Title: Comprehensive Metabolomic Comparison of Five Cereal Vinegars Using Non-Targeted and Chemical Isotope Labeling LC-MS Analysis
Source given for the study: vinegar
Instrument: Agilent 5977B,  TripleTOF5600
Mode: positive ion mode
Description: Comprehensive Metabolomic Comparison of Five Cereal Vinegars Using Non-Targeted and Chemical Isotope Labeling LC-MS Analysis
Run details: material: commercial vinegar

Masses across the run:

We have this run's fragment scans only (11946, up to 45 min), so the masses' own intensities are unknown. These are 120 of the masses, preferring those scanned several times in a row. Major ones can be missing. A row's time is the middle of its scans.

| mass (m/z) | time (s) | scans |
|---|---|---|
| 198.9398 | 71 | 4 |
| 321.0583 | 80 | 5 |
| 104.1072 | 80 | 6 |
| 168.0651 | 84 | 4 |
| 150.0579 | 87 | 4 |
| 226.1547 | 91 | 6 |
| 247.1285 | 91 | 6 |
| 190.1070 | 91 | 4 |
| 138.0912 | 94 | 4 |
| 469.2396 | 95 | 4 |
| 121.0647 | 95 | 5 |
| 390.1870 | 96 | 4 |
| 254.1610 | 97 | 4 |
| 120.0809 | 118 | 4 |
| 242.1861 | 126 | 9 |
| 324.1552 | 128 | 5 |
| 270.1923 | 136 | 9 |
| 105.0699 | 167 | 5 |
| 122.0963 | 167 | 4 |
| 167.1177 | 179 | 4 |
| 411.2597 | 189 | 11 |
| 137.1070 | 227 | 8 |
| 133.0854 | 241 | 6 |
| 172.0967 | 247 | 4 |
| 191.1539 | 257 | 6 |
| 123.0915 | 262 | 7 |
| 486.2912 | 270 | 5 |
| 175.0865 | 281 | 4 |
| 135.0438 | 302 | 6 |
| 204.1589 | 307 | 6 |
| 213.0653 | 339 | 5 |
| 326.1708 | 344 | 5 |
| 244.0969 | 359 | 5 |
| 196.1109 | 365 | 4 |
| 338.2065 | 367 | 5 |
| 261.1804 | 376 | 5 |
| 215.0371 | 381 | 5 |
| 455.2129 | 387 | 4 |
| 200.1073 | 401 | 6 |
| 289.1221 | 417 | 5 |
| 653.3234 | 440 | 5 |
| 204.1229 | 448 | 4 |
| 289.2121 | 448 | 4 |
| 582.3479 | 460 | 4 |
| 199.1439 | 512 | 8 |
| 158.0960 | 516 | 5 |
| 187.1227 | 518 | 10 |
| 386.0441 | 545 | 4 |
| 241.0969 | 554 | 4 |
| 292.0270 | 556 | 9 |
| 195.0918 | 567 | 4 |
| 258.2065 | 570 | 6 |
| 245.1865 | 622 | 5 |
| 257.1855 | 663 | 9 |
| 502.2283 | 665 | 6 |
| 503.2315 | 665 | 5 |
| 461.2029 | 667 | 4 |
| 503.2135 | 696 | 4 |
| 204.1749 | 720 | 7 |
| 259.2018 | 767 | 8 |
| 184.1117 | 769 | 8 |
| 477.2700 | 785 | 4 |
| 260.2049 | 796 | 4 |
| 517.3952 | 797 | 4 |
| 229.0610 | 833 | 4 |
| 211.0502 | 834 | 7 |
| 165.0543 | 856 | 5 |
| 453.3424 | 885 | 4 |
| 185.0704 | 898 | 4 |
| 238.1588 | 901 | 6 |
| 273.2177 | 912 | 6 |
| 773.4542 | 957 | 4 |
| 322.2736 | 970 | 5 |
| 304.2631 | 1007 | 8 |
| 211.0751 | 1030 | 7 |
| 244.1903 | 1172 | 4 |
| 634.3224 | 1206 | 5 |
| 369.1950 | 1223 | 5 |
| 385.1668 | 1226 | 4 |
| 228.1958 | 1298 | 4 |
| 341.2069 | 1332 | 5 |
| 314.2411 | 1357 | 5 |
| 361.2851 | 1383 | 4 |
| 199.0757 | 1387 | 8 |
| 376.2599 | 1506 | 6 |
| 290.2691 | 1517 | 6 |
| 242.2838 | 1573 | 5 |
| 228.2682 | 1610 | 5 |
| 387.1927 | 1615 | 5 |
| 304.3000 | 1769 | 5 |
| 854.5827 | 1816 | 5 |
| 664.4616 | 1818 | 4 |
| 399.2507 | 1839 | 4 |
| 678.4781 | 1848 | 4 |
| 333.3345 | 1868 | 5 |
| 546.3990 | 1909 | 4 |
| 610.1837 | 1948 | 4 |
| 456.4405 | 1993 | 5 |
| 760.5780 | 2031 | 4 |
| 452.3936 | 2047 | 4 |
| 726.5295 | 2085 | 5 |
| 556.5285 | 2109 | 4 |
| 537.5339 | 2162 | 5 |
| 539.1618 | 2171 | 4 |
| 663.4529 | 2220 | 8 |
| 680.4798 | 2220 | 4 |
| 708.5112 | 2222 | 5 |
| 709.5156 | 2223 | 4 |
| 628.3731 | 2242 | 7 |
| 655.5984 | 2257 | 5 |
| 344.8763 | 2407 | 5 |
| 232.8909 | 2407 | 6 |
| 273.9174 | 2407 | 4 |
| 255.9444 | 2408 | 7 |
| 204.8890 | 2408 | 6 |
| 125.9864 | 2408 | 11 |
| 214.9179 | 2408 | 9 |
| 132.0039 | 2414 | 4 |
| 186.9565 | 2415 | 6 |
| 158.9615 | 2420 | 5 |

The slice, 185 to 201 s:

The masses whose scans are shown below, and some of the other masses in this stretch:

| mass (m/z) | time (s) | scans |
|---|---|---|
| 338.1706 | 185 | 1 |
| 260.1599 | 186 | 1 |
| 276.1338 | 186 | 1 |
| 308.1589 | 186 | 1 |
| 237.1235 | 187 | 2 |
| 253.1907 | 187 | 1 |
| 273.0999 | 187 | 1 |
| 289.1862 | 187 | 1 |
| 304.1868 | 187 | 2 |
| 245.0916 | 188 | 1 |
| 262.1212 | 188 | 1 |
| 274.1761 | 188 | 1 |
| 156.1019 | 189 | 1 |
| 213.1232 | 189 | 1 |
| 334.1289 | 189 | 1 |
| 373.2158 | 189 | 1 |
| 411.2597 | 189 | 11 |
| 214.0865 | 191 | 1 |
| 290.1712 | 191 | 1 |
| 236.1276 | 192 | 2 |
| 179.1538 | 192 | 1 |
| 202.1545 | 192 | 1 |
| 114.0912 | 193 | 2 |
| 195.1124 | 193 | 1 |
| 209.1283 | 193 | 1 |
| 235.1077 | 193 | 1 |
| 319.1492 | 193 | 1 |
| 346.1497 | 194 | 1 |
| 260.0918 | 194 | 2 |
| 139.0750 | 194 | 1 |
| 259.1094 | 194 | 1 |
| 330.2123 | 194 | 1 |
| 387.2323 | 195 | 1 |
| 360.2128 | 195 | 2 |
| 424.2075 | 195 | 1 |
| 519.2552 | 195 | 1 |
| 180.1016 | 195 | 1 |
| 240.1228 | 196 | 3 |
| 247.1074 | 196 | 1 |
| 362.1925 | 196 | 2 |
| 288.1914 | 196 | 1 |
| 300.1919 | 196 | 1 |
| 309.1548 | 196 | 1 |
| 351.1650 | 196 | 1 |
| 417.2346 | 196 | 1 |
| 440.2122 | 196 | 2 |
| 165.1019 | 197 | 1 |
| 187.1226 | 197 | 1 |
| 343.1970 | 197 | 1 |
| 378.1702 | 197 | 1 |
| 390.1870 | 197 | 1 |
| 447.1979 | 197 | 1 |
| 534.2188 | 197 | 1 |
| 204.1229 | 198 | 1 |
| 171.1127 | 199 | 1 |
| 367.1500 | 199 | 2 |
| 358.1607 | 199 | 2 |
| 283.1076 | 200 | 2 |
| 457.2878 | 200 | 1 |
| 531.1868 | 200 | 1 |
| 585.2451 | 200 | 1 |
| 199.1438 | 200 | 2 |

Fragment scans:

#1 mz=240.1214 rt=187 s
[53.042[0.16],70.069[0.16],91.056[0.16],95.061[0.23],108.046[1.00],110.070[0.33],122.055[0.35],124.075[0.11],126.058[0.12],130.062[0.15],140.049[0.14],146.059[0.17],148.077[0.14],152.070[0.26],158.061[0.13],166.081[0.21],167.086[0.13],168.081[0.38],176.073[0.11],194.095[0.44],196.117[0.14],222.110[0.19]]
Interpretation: Ion formula C12H18NO4+; adduct and structure open. This scan alone may not settle the call.

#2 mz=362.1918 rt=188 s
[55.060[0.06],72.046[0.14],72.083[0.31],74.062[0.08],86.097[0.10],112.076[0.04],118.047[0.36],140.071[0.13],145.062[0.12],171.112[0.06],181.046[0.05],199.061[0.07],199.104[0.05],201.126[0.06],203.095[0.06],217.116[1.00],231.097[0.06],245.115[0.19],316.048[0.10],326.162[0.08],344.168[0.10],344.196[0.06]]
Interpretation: Tentative composition C15H28N3O7+. This spectrum alone may not be enough to confirm it.

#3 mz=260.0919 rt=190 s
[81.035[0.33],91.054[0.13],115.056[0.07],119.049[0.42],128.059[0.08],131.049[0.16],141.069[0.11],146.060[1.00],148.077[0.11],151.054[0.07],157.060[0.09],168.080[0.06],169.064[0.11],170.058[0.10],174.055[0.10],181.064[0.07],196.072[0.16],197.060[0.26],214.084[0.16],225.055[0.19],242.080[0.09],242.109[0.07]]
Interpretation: Ion C14H14NO4+, likely [M+H]+ of C14H13NO4; structure open. Confidence 0.97.
Peak assignments: 225.055: C14H9O3+ (loss of H2O + NH3); 197.060: C13H9O2+ (loss of CH5NO2); 196.072: C10H12O4+•; 181.064: C13H9O+ (loss of CH5NO3); 174.055: C10H8NO2+ (loss of C4H6O2); 151.054: C12H7+; 148.077: C9H10NO+; 146.060: C9H8NO+; 141.069: C11H9+; 131.049: C9H7O+; 119.049: C8H7O+; 91.054: C7H7+; 81.035: C5H5O+

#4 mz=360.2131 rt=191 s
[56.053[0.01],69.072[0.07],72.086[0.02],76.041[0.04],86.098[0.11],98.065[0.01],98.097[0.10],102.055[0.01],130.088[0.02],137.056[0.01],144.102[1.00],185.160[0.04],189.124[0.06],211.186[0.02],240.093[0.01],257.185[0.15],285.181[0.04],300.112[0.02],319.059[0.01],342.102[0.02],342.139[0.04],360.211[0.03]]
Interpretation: Ion C16H30N3O6+, likely [M+H]+ of C16H29N3O6; structure open. Confidence 0.97.
Peak assignments: 360.211: precursor; 285.181: C14H25N2O4+ (loss of C2H5NO2); 189.124: C8H17N2O3+; 144.102: C7H14NO2+; 98.097: C6H12N+; 86.098: C5H12N+

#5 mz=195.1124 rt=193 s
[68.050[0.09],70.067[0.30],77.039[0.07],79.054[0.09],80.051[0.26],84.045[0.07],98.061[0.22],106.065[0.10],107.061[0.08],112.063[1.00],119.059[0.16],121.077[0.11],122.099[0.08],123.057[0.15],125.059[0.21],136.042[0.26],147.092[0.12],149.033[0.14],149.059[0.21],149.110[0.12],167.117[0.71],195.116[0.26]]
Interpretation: Ion C10H15N2O2+, likely [M+H]+ of C10H14N2O2; structure open.

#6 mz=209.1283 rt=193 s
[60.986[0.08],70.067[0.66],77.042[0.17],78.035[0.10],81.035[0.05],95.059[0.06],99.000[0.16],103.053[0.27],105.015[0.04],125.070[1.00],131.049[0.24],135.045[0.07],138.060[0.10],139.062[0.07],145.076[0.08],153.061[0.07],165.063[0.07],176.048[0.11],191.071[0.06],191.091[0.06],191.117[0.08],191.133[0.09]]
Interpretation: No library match. No confident formula. By mass alone: 78.035 C5H4N+.

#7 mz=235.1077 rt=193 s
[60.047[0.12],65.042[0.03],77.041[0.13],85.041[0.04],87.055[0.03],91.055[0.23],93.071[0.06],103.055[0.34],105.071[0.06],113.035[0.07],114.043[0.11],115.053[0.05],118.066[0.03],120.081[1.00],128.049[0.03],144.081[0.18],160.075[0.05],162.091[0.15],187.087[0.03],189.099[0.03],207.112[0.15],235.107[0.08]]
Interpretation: Ion C12H15N2O3+, likely [M+H]+ of C12H14N2O3; structure open. Confidence 0.95.
Peak assignments: 235.107: precursor; 207.112: C11H15N2O2+ (loss of CO); 162.091: C10H12NO+ (loss of C2H3NO2); 144.081: C10H10N+ (loss of C2H5NO3); 120.081: C8H10N+; 115.053: C9H7+; 113.035: C4H5N2O2+; 105.071: C8H9+; 103.055: C8H7+; 93.071: C7H9+; 91.055: C7H7+
Chance of each structure for C12H14N2O3 [M+H]+: 33% CYCLO(-PHE-SER), O=C1NC(Cc2ccccc2)C(=O)NC1CO; 6% 6-benzyl-3-hydroxy-3-methylpiperazine-2,5-dione, CC1(O)NC(=O)C(Cc2ccccc2)NC1=O; 3% NC(CO)C1=NC(Cc2ccccc2)C(=O)O1 (in silico); 58% none of these

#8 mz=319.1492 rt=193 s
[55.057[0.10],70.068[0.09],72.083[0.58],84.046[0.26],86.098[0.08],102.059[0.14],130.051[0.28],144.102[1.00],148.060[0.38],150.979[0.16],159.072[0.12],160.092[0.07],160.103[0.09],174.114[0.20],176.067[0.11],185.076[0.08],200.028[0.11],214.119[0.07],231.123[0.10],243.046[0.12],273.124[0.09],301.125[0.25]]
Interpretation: Ion C13H23N2O7+, likely [M+H]+ of C13H22N2O7; structure open. Confidence 0.82.
Peak assignments: 231.123: C11H19O5+ (loss of C2H4N2O2); 148.060: C5H10NO4+; 144.102: C7H14NO2+; 130.051: C5H8NO3+; 84.046: C4H6NO+

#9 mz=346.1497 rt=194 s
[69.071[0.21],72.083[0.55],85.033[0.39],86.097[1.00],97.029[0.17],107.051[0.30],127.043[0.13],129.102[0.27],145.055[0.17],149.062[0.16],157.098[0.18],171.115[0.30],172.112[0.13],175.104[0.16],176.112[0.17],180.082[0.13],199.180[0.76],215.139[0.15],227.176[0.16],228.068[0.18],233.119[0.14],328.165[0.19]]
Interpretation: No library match. No confident formula. By mass alone: 172.112 C12H14N+, 86.097 C5H12N+, 69.071 C5H9+.

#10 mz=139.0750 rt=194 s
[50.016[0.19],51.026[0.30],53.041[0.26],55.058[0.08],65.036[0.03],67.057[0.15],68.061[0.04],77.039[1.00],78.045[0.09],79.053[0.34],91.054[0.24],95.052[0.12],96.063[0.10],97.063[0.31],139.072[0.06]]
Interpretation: Tentative composition C8H11O2+. This spectrum alone may not be enough to confirm it.

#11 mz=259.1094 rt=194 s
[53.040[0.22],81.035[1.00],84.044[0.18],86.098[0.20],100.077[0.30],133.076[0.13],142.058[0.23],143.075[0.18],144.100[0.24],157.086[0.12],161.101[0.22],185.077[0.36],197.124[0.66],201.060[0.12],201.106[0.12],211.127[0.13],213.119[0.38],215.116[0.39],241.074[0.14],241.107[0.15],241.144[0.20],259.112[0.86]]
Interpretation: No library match. No confident formula. By mass alone: 133.076 C8H9N2+, 100.077 C5H10NO+, 84.044 C4H6NO+.

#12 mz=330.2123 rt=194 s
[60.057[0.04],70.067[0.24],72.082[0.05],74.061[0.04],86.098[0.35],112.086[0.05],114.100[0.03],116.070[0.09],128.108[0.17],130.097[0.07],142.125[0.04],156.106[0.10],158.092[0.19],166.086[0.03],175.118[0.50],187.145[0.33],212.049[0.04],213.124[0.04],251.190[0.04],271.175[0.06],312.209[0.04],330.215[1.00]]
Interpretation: Ion C14H28N5O4+, likely [M+H]+ of C14H27N5O4; structure open.

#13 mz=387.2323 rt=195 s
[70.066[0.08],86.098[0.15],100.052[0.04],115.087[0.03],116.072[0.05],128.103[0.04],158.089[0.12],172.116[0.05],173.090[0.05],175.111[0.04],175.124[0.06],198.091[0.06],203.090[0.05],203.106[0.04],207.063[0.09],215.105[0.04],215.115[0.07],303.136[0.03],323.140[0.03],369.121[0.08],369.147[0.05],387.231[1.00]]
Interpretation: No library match. No confident formula. By mass alone: 116.072 C5H10NO2+, 115.087 C5H11N2O+, 70.066 C4H8N+.

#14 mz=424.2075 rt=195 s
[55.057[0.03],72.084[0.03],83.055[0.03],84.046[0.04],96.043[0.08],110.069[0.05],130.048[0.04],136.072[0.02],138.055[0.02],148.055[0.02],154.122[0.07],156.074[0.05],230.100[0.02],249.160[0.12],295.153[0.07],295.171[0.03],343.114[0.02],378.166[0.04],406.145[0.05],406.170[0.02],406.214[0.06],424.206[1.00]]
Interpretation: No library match. No confident formula. Mass differences fit C2H6O to 378.166.

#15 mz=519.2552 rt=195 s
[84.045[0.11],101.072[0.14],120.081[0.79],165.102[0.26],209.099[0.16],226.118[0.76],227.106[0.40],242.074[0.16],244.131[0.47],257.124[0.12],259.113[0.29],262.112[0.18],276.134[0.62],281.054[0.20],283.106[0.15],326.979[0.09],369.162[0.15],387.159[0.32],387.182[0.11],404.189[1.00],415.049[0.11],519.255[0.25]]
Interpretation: Tentative composition C24H35N6O7+. Confidence 0.59.
Peak assignments: 519.255: precursor; 369.162: C22H19N5O+•; 276.134: C14H18N3O3+; 262.112: C17H14N2O+•; 259.113: C19H15O+; 257.124: C10H17N4O4+; 227.106: C15H15O2+; 226.118: C10H16N3O3+; 120.081: C8H10N+; 101.072: C4H9N2O+; 84.045: C4H6NO+

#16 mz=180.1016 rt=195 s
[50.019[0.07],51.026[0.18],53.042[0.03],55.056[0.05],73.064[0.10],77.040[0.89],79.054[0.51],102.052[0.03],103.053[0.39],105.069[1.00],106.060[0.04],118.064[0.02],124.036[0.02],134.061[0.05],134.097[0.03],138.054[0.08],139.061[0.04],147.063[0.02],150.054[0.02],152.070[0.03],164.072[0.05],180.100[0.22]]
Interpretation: Tentative composition C10H14NO2+. This ion alone may not settle the call. Confidence 0.71.
Peak assignments: 180.100: precursor; 138.054: C7H8NO2+ (loss of C3H6); 134.061: C8H8NO+ (loss of C2H6O); 105.069: C8H9+ (loss of C2H5NO2); 79.054: C6H7+; 73.064: C4H9O+

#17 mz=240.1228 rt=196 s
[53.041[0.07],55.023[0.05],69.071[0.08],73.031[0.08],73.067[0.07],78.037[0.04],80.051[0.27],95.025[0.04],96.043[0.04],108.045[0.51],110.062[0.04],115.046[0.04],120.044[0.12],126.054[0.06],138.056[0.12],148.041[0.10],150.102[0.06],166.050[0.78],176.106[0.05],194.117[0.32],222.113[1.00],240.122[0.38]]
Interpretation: Ion C12H18NO4+, likely [M+H]+ of C12H17NO4; structure open. Confidence 0.98.
Peak assignments: 240.122: precursor; 222.113: C12H16NO3+ (loss of H2O); 194.117: C11H16NO2+ (loss of CH2O2); 176.106: C11H14NO+ (loss of CH2O2 + H2O); 166.050: C8H8NO3+ (loss of C4H10O); 138.056: C7H8NO2+; 120.044: C7H6NO+; 108.045: C6H6NO+; 69.071: C5H9+
Chance of each structure for C12H17NO4 [M+H]+: 22% 1-(5-carboxypentyl)pyrraline, O=Cc1ccc(CO)n1CCCCCC(=O)O; 8% CCC(C)C(C(=O)O)n1c(C=O)ccc1CO (in silico); 4% 2-[2-formyl-5-(hydroxymethyl)pyrrol-1-yl]hexanoic acid, CCCCC(C(=O)O)n1c(C=O)ccc1CO; 66% none of these

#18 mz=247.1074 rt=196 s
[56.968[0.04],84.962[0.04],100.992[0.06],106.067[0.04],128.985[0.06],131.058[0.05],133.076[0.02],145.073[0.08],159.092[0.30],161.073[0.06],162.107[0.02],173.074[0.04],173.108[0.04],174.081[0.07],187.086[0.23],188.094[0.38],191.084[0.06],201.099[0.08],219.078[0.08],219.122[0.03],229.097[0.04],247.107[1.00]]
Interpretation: Ion C13H15N2O3+, likely [M+H]+ of C13H14N2O3; structure open. Confidence 0.96.
Peak assignments: 247.107: precursor; 229.097: C13H13N2O2+ (loss of H2O); 219.078: C11H11N2O3+ (loss of C2H4); 188.094: C11H12N2O+•; 187.086: C11H11N2O+ (loss of C2H4O2); 173.108: C11H13N2+ (loss of C2H2O3); 159.092: C10H11N2+ (loss of C3H4O3); 133.076: C8H9N2+

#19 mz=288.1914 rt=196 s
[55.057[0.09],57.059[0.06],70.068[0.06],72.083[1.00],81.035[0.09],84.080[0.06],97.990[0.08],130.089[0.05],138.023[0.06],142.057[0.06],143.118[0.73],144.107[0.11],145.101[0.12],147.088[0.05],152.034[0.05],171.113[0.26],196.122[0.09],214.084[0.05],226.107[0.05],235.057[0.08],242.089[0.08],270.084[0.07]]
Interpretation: Tentative composition C13H26N3O4+. Confidence 0.58.
Peak assignments: 171.113: C8H15N2O2+; 152.034: C7H6NO3+; 145.101: C11H13+; 143.118: C7H15N2O+; 84.080: C5H10N+; 81.035: C5H5O+
Chance of each structure for C13H25N3O4 [M+H]+: 9% Gly-Ile-Val, CCC(C)C(NC(=O)CN)C(=O)NC(C(=O)O)C(C)C; 7% Val-Ala-Val, CC(NC(=O)C(N)C(C)C)C(=O)NC(C(=O)O)C(C)C; 6% Ala-Val-Val, CC(N)C(=O)NC(C(=O)NC(C(=O)O)C(C)C)C(C)C; 78% none of these

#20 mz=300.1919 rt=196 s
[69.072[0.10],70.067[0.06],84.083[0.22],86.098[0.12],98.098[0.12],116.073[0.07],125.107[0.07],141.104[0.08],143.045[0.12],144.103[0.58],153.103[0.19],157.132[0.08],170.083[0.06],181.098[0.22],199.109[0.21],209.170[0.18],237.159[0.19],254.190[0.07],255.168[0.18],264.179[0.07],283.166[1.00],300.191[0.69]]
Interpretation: Ion C14H26N3O4+, likely [M+H]+ of C14H25N3O4; structure open. Confidence 0.84.
Peak assignments: 300.191: precursor; 283.166: C14H23N2O4+ (loss of NH3); 237.159: C13H21N2O2+ (loss of CH5NO2); 199.109: C9H15N2O3+; 181.098: C9H13N2O2+; 153.103: C8H13N2O+; 144.103: C7H14NO2+; 143.045: C5H7N2O3+; 125.107: C7H13N2+; 98.098: C6H12N+

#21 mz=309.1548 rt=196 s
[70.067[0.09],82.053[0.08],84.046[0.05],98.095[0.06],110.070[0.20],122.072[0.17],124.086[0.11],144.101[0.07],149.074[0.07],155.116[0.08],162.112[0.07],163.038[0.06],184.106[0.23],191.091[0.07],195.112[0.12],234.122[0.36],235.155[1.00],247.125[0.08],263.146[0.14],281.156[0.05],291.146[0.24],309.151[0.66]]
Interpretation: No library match. No confident formula. Mass differences fit H2O to 291.146, C2H2O3 to 235.155, C2H5NO2 to 234.122.

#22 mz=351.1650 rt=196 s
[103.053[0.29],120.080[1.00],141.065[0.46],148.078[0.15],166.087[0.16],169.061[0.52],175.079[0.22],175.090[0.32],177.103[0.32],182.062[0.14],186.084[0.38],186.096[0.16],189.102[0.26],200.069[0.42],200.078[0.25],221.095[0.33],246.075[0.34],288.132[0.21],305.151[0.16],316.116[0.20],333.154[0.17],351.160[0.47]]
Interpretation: Ion C16H23N4O5+, likely [M+H]+ of C16H22N4O5; structure open.

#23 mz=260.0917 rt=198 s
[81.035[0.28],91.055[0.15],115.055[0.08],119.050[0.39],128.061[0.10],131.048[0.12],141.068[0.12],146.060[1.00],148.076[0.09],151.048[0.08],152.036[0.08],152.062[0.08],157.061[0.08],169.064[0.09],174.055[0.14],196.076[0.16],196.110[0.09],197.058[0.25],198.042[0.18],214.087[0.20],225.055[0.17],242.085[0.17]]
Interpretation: Ion C14H14NO4+, likely [M+H]+ of C14H13NO4; structure open. Confidence 0.97.
Peak assignments: 225.055: C14H9O3+ (loss of H2O + NH3); 214.087: C13H12NO2+ (loss of CH2O2); 196.076: C13H10NO+ (loss of CH2O2 + H2O); 174.055: C10H8NO2+ (loss of C4H6O2); 169.064: C12H9O+ (loss of C2H5NO3); 148.076: C9H10NO+; 146.060: C9H8NO+; 119.050: C8H7O+; 115.055: C9H7+; 91.055: C7H7+

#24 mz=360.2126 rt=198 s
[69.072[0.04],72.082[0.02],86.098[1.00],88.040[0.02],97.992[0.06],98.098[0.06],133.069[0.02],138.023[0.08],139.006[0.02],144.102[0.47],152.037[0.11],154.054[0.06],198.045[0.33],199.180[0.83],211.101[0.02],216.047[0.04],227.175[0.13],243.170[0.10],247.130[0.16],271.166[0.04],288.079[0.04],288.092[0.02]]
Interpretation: Ion C16H30N3O6+, likely [M+H]+ of C16H29N3O6; structure open. Confidence 0.95.
Peak assignments: 247.130: C10H19N2O5+; 243.170: C12H23N2O3+; 227.175: C12H23N2O2+; 199.180: C11H23N2O+; 144.102: C7H14NO2+; 86.098: C5H12N+

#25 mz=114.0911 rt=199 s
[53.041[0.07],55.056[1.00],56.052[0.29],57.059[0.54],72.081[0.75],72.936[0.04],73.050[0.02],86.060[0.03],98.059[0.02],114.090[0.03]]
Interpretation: Ion formula C6H12NO+; adduct and structure open. Much of the strong signal is not assigned to this ion.

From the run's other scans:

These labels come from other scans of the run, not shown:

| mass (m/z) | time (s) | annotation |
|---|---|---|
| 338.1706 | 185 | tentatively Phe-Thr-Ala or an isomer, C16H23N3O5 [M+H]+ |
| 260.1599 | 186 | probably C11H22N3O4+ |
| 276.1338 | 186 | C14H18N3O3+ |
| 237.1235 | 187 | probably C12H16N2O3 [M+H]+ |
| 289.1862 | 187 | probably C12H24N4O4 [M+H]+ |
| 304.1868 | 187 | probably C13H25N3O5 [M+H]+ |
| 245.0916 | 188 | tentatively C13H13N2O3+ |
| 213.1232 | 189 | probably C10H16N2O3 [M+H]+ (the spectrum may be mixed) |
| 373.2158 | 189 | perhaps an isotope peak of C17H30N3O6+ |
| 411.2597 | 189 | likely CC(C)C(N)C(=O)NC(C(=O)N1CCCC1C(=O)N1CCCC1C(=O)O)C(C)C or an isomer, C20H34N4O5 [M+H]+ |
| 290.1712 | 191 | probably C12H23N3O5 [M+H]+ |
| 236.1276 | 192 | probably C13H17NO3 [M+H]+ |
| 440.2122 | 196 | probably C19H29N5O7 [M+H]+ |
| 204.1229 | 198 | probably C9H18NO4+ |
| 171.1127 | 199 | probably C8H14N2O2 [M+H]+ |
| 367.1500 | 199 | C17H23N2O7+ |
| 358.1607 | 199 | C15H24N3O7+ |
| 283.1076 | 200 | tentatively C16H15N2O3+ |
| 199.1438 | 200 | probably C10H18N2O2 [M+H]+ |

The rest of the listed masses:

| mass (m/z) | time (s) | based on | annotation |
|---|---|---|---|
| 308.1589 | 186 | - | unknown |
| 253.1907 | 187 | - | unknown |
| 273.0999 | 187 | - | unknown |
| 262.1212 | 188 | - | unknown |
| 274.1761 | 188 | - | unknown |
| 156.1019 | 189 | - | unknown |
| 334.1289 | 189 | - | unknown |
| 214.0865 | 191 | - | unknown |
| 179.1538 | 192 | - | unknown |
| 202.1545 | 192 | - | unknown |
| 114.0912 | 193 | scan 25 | probably C6H12NO+ (the spectrum may be mixed) |
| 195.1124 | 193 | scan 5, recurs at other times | probably C10H14N2O2 [M+H]+ (perhaps background, or a peak's tail) |
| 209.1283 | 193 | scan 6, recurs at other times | unknown (perhaps background, or a peak's tail) |
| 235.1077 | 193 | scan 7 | probably C12H14N2O3 [M+H]+ |
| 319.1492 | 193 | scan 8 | probably C13H22N2O7 [M+H]+ |
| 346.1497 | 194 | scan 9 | unknown |
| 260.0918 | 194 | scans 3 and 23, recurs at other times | probably C14H13NO4 [M+H]+ (perhaps background, or a peak's tail) |
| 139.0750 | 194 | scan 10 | tentatively C8H11O2+ |
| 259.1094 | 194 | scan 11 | unknown |
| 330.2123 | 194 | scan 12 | probably C14H27N5O4 [M+H]+ |
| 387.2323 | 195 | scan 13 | unknown |
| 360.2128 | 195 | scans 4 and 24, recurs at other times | probably C16H29N3O6 [M+H]+ (perhaps background, or a peak's tail) |
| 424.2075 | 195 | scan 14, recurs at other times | unknown (perhaps background, or a peak's tail) |
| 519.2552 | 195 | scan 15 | tentatively C24H35N6O7+ |
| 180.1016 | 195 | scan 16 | tentatively C10H14NO2+ |
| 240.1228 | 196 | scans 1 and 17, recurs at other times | probably C12H17NO4 [M+H]+ (perhaps background, or a peak's tail) |
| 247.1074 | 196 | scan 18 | probably C13H14N2O3 [M+H]+ |
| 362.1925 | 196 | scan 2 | tentatively C15H28N3O7+ |
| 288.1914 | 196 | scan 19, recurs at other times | tentatively C13H26N3O4+ (perhaps background, or a peak's tail) |
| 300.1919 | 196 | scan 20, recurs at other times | probably C14H25N3O4 [M+H]+ (perhaps background, or a peak's tail) |
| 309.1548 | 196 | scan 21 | unknown |
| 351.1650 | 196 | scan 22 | probably C16H22N4O5 [M+H]+ |
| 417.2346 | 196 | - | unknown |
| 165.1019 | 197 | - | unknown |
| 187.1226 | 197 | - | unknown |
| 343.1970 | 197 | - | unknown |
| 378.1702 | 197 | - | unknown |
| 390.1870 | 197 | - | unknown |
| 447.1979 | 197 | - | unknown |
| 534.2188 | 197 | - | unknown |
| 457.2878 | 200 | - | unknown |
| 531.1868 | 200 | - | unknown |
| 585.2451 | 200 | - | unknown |